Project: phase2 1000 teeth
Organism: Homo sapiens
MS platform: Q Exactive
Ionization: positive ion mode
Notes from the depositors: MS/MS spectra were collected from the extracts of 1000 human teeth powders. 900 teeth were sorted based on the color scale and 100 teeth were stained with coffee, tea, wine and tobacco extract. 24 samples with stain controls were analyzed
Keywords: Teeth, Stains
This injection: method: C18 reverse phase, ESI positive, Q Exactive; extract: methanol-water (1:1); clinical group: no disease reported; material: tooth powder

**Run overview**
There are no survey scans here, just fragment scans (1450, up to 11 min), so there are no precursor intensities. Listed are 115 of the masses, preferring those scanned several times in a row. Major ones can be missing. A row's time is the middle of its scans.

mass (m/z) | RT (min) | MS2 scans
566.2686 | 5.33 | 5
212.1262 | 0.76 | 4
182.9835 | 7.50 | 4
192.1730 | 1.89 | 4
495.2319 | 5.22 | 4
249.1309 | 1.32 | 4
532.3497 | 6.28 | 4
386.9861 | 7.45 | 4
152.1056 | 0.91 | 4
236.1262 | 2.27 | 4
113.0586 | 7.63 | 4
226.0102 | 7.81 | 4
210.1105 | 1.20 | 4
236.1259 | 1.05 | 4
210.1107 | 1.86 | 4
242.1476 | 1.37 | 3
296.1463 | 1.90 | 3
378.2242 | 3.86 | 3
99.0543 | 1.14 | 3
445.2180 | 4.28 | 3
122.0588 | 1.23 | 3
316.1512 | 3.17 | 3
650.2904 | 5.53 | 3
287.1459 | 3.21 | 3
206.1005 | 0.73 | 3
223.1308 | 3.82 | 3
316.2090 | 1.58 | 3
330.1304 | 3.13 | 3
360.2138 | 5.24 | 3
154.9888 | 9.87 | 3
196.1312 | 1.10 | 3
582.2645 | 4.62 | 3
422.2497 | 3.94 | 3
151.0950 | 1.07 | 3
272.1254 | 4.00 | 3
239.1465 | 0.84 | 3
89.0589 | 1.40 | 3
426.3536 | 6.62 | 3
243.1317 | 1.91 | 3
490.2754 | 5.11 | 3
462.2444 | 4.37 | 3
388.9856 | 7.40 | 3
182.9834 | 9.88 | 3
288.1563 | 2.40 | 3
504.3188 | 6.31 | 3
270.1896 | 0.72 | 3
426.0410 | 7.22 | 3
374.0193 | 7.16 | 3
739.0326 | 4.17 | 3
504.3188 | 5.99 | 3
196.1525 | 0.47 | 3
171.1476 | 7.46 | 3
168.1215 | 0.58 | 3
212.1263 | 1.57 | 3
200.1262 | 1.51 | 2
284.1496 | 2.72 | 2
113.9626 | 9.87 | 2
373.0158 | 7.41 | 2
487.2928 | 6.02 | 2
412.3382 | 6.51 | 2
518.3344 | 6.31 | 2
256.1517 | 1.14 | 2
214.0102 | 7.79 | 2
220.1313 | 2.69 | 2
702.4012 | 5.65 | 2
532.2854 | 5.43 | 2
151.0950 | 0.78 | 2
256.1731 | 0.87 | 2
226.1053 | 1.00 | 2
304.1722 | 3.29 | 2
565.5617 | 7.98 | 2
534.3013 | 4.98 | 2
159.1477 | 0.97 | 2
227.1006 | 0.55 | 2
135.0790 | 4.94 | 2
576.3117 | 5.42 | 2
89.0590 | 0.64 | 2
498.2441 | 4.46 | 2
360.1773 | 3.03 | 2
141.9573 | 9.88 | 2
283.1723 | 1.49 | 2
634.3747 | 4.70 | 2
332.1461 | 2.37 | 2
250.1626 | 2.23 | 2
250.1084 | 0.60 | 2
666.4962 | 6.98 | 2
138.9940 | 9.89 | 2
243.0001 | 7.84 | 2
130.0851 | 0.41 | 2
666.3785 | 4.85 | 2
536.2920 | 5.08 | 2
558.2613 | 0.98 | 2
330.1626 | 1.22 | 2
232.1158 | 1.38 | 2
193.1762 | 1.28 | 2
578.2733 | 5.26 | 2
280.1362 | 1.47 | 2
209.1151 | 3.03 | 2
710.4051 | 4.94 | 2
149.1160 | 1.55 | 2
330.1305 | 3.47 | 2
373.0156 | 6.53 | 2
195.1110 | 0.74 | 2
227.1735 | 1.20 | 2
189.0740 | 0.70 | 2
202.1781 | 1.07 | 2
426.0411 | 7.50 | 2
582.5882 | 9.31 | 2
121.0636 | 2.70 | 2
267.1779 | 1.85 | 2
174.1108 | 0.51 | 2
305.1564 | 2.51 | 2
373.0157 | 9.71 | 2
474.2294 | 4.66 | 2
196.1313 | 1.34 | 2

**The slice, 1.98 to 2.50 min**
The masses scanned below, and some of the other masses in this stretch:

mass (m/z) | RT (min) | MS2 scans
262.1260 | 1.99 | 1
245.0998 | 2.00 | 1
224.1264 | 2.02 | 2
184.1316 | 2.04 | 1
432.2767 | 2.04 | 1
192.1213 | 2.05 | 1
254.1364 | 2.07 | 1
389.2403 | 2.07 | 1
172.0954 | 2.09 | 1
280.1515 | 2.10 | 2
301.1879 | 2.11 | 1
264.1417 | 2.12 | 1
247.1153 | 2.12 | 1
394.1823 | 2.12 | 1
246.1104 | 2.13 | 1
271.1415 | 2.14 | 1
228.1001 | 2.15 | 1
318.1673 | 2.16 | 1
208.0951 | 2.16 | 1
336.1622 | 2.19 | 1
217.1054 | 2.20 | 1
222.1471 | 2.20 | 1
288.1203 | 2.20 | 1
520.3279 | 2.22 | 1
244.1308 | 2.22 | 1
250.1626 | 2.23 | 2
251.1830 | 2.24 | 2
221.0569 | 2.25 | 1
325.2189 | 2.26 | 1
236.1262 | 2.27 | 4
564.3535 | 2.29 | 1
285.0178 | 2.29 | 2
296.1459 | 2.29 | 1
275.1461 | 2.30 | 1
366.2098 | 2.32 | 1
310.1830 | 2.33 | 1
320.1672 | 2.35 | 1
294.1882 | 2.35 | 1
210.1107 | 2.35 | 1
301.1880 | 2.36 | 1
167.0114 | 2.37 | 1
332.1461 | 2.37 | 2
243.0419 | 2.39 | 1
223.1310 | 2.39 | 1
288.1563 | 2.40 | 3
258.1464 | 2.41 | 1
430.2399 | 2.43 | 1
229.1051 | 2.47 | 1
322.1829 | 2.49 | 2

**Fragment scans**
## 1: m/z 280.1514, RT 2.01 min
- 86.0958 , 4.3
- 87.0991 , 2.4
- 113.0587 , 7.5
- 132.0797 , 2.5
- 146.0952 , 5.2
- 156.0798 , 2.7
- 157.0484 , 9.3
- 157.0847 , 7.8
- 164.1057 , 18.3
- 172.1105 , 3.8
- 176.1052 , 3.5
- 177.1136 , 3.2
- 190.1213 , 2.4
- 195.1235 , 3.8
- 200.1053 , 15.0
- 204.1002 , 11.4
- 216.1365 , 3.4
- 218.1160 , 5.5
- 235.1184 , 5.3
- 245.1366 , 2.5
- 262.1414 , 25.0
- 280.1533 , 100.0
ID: The ion is C15H22NO4+.
Annotated peaks: 86.0958 C5H12N+ (C10H10O4 lost); 113.0587 C6H9O2+ (C9H13NO2 lost); 132.0797 C9H10N+ (C6H12O4 lost); 146.0952 C10H12N+ (C5H10O4 lost); 157.0484 C7H9O4+ (C8H13N lost); 157.0847 C8H13O3+ (C7H9NO lost); 164.1057 C10H14NO+ (C5H8O3 lost); 172.1105 C12H14N+ (C3H8O4 lost); 176.1052 C11H14NO+ (C4H8O3 lost); 190.1213 C12H16NO+ (C3H6O3 lost); 195.1235 C11H17NO2+•; 200.1053 C13H14NO+; 204.1002 C12H14NO2+ (C3H8O2 lost); 216.1365 C14H18NO+ (CH2O2 + H2O lost); 218.1160 C13H16NO2+ (C2H6O2 lost); 235.1184 C13H17NO3+•; 262.1414 C15H20NO3+ (H2O lost); 280.1533 C15H22NO4+ precursor

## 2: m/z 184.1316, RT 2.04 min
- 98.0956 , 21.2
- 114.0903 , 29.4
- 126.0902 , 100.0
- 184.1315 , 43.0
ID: Likely formula C10H17NO2 ([M+H]+, ion C10H18NO2+).
Ranked candidates for C10H17NO2 [M+H]+: 1-(3-oxobutyl)azepan-2-one, CC(=O)CCN1CCCCCC1=O 0.32; other 0.68
Annotated peaks: 98.0956 C6H12N+ (C4H6O2 lost); 114.0903 C6H12NO+ (C4H6O lost); 126.0902 C7H12NO+ (C3H6O lost); 184.1315 C10H18NO2+ precursor

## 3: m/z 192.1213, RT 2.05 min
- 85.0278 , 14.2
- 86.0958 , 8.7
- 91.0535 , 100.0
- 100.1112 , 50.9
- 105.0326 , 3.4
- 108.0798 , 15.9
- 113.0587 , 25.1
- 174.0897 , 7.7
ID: Ion formula probably C8H18NO4+.
Annotated peaks: 85.0278 C4H5O2+; 86.0958 C5H12N+ (C3H6O4 lost); 91.0535 C7H7+; 100.1112 C6H14N+ (C2H4O4 lost); 108.0798 C7H10N+; 113.0587 C6H9O2+

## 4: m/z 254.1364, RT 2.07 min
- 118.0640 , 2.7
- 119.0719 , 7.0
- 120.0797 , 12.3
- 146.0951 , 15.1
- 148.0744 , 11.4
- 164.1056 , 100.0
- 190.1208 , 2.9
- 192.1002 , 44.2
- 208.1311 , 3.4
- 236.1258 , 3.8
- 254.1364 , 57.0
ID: Likely formula C13H19NO4 ([M+H]+, ion C13H20NO4+).
Ranked candidates for C13H19NO4 [M+H]+: O=Cc1ccc(N(CCO)CCOCCO)cc1 (in silico) 0.15; other 0.85
Annotated peaks: 120.0797 C8H10N+ (C5H10O4 lost); 146.0951 C10H12N+ (C3H8O4 lost); 148.0744 C9H10NO+ (C4H10O3 lost); 164.1056 C10H14NO+ (C3H6O3 lost); 192.1002 C11H14NO2+ (C2H6O2 lost); 254.1364 C13H20NO4+ precursor

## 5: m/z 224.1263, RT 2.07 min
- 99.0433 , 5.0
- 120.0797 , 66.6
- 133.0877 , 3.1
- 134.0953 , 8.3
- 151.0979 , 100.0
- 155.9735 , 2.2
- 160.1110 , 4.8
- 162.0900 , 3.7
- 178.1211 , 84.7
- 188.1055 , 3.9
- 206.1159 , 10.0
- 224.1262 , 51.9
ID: The ion is C12H18NO3+. Likely class: Carboxylic acids and derivatives.
Annotated peaks: 99.0433 C5H7O2+ (C7H11NO lost); 120.0797 C8H10N+ (C4H8O3 lost); 134.0953 C9H12N+ (C3H6O3 lost); 151.0979 C9H13NO+•; 160.1110 C11H14N+ (CH2O2 + H2O lost); 178.1211 C11H16NO+ (CH2O2 lost); 206.1159 C12H16NO2+ (H2O lost); 224.1262 C12H18NO3+ precursor

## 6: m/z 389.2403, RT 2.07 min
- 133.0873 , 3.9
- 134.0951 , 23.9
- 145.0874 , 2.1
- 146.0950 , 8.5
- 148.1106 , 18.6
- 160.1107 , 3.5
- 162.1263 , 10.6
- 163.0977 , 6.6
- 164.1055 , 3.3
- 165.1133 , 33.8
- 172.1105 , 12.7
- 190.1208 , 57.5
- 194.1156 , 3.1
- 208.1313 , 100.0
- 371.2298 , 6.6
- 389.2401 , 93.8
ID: Likely formula C22H32N2O4 ([M+H]+, ion C22H33N2O4+).
Annotated peaks: 134.0951 C9H12N+; 146.0950 C10H12N+; 148.1106 C10H14N+; 162.1263 C11H16N+; 165.1133 C10H15NO+•; 172.1105 C12H14N+; 190.1208 C12H16NO+ (C10H17NO3 lost); 208.1313 C12H18NO2+ (C10H15NO2 lost); 371.2298 C22H31N2O3+ (H2O lost); 389.2401 C22H33N2O4+ precursor

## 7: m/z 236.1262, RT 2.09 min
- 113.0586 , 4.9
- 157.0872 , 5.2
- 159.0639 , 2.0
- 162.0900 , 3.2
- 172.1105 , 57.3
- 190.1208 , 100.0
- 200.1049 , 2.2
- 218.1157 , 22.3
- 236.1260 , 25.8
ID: Likely formula C13H17NO3 ([M+H]+, ion C13H18NO3+). Likely class: Carboxylic acids and derivatives. This scan alone may not settle the call.
Annotated peaks: 113.0586 C6H9O2+ (C7H9NO lost); 172.1105 C12H14N+ (CH2O2 + H2O lost); 190.1208 C12H16NO+ (CH2O2 lost); 218.1157 C13H16NO2+ (H2O lost); 236.1260 C13H18NO3+ precursor

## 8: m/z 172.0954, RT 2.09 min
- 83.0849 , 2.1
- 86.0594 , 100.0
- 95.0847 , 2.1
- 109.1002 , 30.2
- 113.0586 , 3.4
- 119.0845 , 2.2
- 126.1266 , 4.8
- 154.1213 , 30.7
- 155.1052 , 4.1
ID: Likely formula C8H13NO3 ([M+H]+, ion C8H14NO3+).
Annotated peaks: 86.0594 C4H8NO+ (C4H6O2 lost)

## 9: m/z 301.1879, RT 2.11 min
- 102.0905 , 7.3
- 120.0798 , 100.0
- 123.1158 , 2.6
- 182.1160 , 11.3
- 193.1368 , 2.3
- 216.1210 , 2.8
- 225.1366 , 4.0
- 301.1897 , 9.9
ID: Likely formula C18H24N2O2 ([M+H]+, ion C18H25N2O2+).
Annotated peaks: 102.0905 C5H12NO+ (C13H13NO lost); 120.0798 C8H10N+ (C10H15NO2 lost); 182.1160 C10H16NO2+ (C8H9N lost); 225.1366 C15H17N2+ (C3H8O2 lost); 301.1897 C18H25N2O2+ precursor

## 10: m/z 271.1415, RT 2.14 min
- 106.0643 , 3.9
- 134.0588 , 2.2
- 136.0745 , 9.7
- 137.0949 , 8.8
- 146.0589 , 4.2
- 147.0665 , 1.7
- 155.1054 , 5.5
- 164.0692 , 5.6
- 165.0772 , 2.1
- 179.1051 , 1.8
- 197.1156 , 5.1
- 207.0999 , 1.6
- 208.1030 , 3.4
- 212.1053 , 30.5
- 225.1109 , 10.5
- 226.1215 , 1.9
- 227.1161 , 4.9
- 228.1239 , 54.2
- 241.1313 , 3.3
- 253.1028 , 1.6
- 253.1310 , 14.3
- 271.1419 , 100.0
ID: Likely formula C16H18N2O2 ([M+H]+, ion C16H19N2O2+).
Annotated peaks: 106.0643 C7H8N+ (C9H11NO2 lost); 136.0745 C8H10NO+ (C8H9NO lost); 137.0949 C9H13O+ (C7H6N2O lost); 146.0589 C9H8NO+ (C7H11NO lost); 155.1054 C9H15O2+ (C7H4N2 lost); 164.0692 C9H10NO2+ (C7H9N lost); 212.1053 C14H14NO+ (C2H5NO lost); 227.1161 C14H15N2O+ (C2H4O lost); 228.1239 C14H16N2O+•; 241.1313 C15H17N2O+ (CH2O lost); 253.1310 C16H17N2O+ (H2O lost); 271.1419 C16H19N2O2+ precursor

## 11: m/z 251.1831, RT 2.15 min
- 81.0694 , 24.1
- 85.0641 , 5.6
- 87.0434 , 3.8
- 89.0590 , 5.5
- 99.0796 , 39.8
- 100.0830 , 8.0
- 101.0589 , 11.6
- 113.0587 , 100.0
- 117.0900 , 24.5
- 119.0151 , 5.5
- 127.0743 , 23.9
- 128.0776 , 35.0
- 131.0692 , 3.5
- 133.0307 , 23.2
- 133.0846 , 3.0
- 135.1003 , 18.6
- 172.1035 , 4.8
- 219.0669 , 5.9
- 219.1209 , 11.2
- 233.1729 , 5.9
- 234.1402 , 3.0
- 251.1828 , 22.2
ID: Likely formula C12H26O5 ([M+H]+, ion C12H27O5+).
Ranked candidates for C12H26O5 [M+H]+: 2,2'-(Oxydimethanediyl)bis(2-ethylpropane-1,3-diol), CCC(CO)(CO)COCC(CC)(CO)CO 0.34; other 0.66
Annotated peaks: 81.0694 C6H9+; 85.0641 C5H9O+; 89.0590 C4H9O2+ (C8H18O3 lost); 99.0796 C6H11O+; 101.0589 C5H9O2+; 113.0587 C6H9O2+; 117.0900 C6H13O2+ (C6H14O3 lost); 127.0743 C7H11O2+; 135.1003 C6H15O3+ (C6H12O2 lost); 233.1729 C12H25O4+ (H2O lost); 251.1828 C12H27O5+ precursor

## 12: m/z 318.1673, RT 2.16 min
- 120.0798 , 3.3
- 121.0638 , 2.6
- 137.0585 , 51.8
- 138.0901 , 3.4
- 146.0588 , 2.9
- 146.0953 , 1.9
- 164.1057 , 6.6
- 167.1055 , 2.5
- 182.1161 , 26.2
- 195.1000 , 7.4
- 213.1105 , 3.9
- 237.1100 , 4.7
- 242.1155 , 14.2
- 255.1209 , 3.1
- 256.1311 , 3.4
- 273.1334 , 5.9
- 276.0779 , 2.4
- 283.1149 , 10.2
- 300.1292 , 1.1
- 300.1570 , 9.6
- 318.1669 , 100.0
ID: The ion is C18H24NO4+.
Annotated peaks: 120.0798 C8H10N+ (C10H14O4 lost); 121.0638 C8H9O+ (C10H15NO3 lost); 137.0585 C8H9O2+ (C10H15NO2 lost); 138.0901 C8H12NO+ (C10H12O3 lost); 146.0588 C9H8NO+ (C9H16O3 lost); 164.1057 C10H14NO+ (C8H10O3 lost); 167.1055 C10H15O2+ (C8H9NO2 lost); 182.1161 C10H16NO2+ (C8H8O2 lost); 195.1000 C11H15O3+ (C7H9NO lost); 213.1105 C11H17O4+ (C7H7N lost); 237.1100 C13H17O4+ (C5H7N lost); 242.1155 C15H16NO2+ (C3H8O2 lost); 256.1311 C16H18NO2+ (C2H6O2 lost); 273.1334 C16H19NO3+•; 300.1570 C18H22NO3+ (H2O lost); 318.1669 C18H24NO4+ precursor

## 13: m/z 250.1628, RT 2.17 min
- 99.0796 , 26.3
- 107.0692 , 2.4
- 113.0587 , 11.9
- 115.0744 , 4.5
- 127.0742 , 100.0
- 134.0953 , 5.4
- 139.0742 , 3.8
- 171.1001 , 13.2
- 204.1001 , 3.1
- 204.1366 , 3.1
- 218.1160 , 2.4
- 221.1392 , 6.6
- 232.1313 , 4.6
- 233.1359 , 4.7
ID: Likely formula C11H20O5 ([M+NH4]+, ion C11H24NO5+).
Ranked candidates for C11H20O5 [M+NH4]+: 2-(2-hydroxyethoxy)ethyl 6-oxoheptanoate, CC(=O)CCCCC(=O)OCCOCCO 0.35; other 0.65
Annotated peaks: 99.0796 C6H11O+ (C5H13NO4 lost); 113.0587 C6H9O2+; 115.0744 C6H11O2+ (C5H13NO3 lost); 127.0742 C7H11O2+; 171.1001 C9H15O3+; 233.1359 C11H21O5+ (NH3 lost)

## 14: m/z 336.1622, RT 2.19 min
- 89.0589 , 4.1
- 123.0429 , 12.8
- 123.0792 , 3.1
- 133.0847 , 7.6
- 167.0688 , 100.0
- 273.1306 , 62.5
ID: Likely formula C14H22O8 ([M+NH4]+, ion C14H26NO8+).
Annotated peaks: 89.0589 C4H9O2+; 123.0429 C7H7O2+; 133.0847 C6H13O3+; 167.0688 C9H11O3+; 273.1306 C13H21O6+ (CH5NO2 lost)

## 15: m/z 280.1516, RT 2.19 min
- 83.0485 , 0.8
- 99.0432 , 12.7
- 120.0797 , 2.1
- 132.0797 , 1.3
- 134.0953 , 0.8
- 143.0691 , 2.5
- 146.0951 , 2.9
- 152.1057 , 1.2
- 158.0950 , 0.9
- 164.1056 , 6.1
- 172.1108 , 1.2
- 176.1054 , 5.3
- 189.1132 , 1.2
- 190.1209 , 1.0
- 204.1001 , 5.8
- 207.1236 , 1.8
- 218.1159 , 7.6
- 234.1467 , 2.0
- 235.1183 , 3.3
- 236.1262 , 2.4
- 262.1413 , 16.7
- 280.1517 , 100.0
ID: The ion is C15H22NO4+.
Annotated peaks: 83.0485 C5H7O+ (C10H15NO3 lost); 99.0432 C5H7O2+ (C10H15NO2 lost); 120.0797 C8H10N+ (C7H12O4 lost); 132.0797 C9H10N+ (C6H12O4 lost); 134.0953 C9H12N+ (C6H10O4 lost); 143.0691 C7H11O3+ (C8H11NO lost); 146.0951 C10H12N+ (C5H10O4 lost); 152.1057 C9H14NO+ (C6H8O3 lost); 158.0950 C11H12N+ (C4H10O4 lost); 164.1056 C10H14NO+ (C5H8O3 lost); 172.1108 C12H14N+ (C3H8O4 lost); 176.1054 C11H14NO+ (C4H8O3 lost); 190.1209 C12H16NO+ (C3H6O3 lost); 204.1001 C12H14NO2+ (C3H8O2 lost); 207.1236 C12H17NO2+•; 218.1159 C13H16NO2+ (C2H6O2 lost); 234.1467 C14H20NO2+ (CH2O2 lost); 235.1183 C13H17NO3+•; 236.1262 C13H18NO3+ (C2H4O lost); 262.1413 C15H20NO3+ (H2O lost); 280.1517 C15H22NO4+ precursor

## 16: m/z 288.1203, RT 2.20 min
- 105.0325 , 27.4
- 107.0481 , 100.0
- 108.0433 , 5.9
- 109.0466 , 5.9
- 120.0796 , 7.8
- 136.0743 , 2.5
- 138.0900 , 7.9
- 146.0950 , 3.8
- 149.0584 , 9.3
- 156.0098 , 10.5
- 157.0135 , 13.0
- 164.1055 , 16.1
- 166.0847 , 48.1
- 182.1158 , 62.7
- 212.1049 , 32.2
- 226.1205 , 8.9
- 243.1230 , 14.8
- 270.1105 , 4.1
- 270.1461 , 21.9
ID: The ion is C16H18NO4+.
Annotated peaks: 105.0325 C7H5O+ (C9H13NO3 lost); 107.0481 C7H7O+ (C9H11NO3 lost); 108.0433 C6H6NO+ (C10H12O3 lost); 120.0796 C8H10N+ (C8H8O4 lost); 138.0900 C8H12NO+ (C8H6O3 lost); 149.0584 C9H9O2+ (C7H9NO2 lost); 164.1055 C10H14NO+ (C6H4O3 lost); 166.0847 C9H12NO2+ (C7H6O2 lost); 212.1049 C14H14NO+ (C2H4O3 lost); 226.1205 C15H16NO+ (CH2O3 lost); 243.1230 C15H17NO2+•; 270.1105 C16H16NO3+ (H2O lost)

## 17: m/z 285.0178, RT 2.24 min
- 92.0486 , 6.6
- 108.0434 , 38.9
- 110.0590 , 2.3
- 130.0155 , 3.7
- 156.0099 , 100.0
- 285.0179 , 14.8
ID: Best structure, with high confidence: Sulfachloropyridazine, Nc1ccc(S(=O)(=O)Nc2ccc(Cl)nn2)cc1 (C10H9ClN4O2S, [M+H]+). Likely class: Benzene and substituted derivatives.
Ranked candidates for C10H9ClN4O2S [M+H]+: Sulfachloropyridazine, Nc1ccc(S(=O)(=O)Nc2ccc(Cl)nn2)cc1 0.91; Sulfaclozine, Nc1ccc(S(=O)(=O)Nc2cncc(Cl)n2)cc1 0.04; other 0.05
Annotated peaks: 92.0486 C6H6N+ from *c1ccc(N)cc1; 108.0434 C6H6NO+ (C4H4ClN3OS lost); 156.0099 C6H6NO2S+ from *S(=O)(=O)c1ccc(N)cc1; 285.0179 C10H10ClN4O2S+ precursor

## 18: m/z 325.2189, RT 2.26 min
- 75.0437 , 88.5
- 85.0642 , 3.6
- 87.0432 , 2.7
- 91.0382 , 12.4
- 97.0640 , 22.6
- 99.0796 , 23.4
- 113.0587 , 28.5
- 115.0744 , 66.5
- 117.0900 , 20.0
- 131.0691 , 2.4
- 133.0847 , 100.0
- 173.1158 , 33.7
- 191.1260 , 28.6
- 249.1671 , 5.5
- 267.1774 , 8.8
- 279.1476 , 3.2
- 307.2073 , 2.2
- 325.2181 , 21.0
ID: Likely formula C15H32O7 ([M+H]+, ion C15H33O7+).
Ranked candidates for C15H32O7 [M+H]+: CC(O)COCC(COCC(C)OCC(C)O)OCC(C)O 0.12; CC(O)COC(C)COCC(O)COC(C)COC(C)CO 0.05; other 0.83
Annotated peaks: 75.0437 C3H7O2+; 91.0382 C3H7O3+; 97.0640 C6H9O+; 99.0796 C6H11O+; 113.0587 C6H9O2+; 115.0744 C6H11O2+; 117.0900 C6H13O2+; 133.0847 C6H13O3+ (C9H20O4 lost); 173.1158 C9H17O3+; 191.1260 C9H19O4+ (C6H14O3 lost); 249.1671 C12H25O5+ (C3H8O2 lost); 267.1774 C12H27O6+ (C3H6O lost); 325.2181 C15H33O7+ precursor

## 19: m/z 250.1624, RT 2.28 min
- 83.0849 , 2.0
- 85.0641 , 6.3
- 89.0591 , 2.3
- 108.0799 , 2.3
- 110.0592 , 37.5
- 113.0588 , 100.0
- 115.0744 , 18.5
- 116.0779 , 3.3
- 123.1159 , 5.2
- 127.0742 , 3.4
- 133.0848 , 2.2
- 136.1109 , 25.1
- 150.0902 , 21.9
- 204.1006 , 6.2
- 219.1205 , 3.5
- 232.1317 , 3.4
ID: Ion formula probably C11H24NO5+. This scan alone may not settle the call.
Annotated peaks: 85.0641 C5H9O+ (C6H15NO4 lost); 113.0588 C6H9O2+; 115.0744 C6H11O2+ (C5H13NO3 lost); 123.1159 C9H15+; 150.0902 C9H12NO+

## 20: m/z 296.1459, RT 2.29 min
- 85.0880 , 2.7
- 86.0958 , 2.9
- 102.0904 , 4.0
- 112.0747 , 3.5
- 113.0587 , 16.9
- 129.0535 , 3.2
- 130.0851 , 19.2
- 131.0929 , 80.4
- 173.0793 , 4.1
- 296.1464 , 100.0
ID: Ion formula probably C15H22NO5+. This scan alone may not settle the call.
Annotated peaks: 102.0904 C5H12NO+ (C10H10O4 lost); 112.0747 C6H10NO+ (C9H12O4 lost); 113.0587 C6H9O2+ (C9H13NO3 lost); 129.0535 C6H9O3+ (C9H13NO2 lost); 130.0851 C6H12NO2+ (C9H10O3 lost); 173.0793 C8H13O4+ (C7H9NO lost); 296.1464 C15H22NO5+ precursor

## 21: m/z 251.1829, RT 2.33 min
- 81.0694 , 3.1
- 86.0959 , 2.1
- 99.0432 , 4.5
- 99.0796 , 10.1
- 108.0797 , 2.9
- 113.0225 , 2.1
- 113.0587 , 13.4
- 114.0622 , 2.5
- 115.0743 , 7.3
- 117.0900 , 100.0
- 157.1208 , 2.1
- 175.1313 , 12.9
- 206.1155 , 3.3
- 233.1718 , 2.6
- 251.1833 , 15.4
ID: Likely formula C12H26O5 ([M+H]+, ion C12H27O5+). Likely class: Organooxygen compounds.
Ranked candidates for C12H26O5 [M+H]+: CC(O)COCC(C)OC(C)COCC(C)O 0.29; Tetrapropylene glycol, CC(O)COC(C)COC(C)COC(C)CO 0.18; CC(O)COC(C)COCC(C)OCC(C)O 0.17; 1-[2-[2-(2-hydroxypropoxy)propoxy]propoxy]propan-2-ol, CC(O)COCC(C)OCC(C)OCC(C)O 0.09; 3-[3-[3-(3-hydroxypropoxy)propoxy]propoxy]propan-1-ol, OCCCOCCCOCCCOCCCO 0.09; other 0.18
Annotated peaks: 99.0432 C5H7O2+; 99.0796 C6H11O+; 113.0587 C6H9O2+; 115.0743 C6H11O2+; 117.0900 C6H13O2+ (C6H14O3 lost); 175.1313 C9H19O3+ (C3H8O2 lost); 251.1833 C12H27O5+ precursor

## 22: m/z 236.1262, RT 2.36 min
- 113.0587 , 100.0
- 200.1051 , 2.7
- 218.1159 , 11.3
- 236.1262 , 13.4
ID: Likely formula C13H17NO3 ([M+H]+, ion C13H18NO3+).
Annotated peaks: 113.0587 C6H9O2+ (C7H9NO lost); 218.1159 C13H16NO2+ (H2O lost); 236.1262 C13H18NO3+ precursor

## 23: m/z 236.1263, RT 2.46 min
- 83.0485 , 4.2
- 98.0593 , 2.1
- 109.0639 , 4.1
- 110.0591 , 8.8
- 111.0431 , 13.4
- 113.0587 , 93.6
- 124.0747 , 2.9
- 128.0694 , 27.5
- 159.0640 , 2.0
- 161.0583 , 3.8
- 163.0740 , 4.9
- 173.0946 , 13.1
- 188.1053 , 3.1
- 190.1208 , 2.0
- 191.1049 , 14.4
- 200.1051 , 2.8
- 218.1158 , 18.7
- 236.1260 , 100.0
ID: The ion is C13H18NO3+.
Annotated peaks: 83.0485 C5H7O+ (C8H11NO2 lost); 109.0639 C7H9O+ (C6H9NO2 lost); 110.0591 C6H8NO+ (C7H10O2 lost); 111.0431 C6H7O2+ (C7H11NO lost); 113.0587 C6H9O2+ (C7H9NO lost); 128.0694 C6H10NO2+ (C7H8O lost); 161.0583 C10H9O2+ (C3H9NO lost); 163.0740 C10H11O2+ (C3H7NO lost); 173.0946 C12H13O+ (CH5NO2 lost); 191.1049 C12H15O2+ (CH3NO lost); 218.1158 C13H16NO2+ (H2O lost); 236.1260 C13H18NO3+ precursor

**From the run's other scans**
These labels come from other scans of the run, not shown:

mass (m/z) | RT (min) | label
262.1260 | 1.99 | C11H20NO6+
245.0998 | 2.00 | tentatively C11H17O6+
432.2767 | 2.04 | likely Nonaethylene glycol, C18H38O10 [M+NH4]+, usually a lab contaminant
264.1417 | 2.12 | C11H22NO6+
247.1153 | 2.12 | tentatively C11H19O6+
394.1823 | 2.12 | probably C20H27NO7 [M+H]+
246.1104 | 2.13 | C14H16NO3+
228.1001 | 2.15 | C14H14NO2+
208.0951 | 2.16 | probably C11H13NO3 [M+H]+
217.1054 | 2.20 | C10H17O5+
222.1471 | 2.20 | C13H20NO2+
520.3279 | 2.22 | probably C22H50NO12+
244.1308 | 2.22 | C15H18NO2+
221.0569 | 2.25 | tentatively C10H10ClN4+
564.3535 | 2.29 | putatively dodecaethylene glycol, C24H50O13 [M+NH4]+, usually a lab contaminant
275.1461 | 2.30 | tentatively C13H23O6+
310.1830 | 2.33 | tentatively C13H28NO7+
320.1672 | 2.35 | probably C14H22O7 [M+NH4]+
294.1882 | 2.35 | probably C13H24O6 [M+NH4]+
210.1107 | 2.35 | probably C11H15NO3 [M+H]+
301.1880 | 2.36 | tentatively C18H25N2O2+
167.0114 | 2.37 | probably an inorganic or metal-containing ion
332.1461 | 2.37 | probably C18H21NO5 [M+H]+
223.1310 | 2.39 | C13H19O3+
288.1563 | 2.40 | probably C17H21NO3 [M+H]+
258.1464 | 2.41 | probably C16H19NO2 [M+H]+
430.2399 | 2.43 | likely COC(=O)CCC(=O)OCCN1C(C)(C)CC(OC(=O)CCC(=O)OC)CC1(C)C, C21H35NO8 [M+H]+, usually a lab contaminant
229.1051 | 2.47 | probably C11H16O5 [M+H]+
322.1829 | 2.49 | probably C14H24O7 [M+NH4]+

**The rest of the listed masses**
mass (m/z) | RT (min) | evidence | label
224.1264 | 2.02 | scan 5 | C12H18NO3+
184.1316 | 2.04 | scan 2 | probably C10H17NO2 [M+H]+
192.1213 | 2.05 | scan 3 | tentatively C8H18NO4+
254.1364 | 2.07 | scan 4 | probably C13H19NO4 [M+H]+
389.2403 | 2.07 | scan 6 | probably C22H32N2O4 [M+H]+
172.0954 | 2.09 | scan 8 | probably C8H13NO3 [M+H]+
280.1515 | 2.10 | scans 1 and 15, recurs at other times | C15H22NO4+ (perhaps background, or a peak's tail)
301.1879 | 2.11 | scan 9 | probably C18H24N2O2 [M+H]+
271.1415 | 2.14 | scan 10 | probably C16H18N2O2 [M+H]+
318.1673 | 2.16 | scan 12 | C18H24NO4+
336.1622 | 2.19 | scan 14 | probably C14H22O8 [M+NH4]+
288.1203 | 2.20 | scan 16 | C16H18NO4+
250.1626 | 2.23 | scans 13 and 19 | probably C11H20O5 [M+NH4]+
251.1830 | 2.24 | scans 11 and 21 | probably C12H26O5 [M+H]+
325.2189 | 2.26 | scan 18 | probably C15H32O7 [M+H]+
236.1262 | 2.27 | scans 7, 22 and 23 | probably C13H17NO3 [M+H]+
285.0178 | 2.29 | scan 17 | Sulfachloropyridazine, C10H9ClN4O2S [M+H]+, often an added standard
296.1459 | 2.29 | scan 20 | tentatively C15H22NO5+
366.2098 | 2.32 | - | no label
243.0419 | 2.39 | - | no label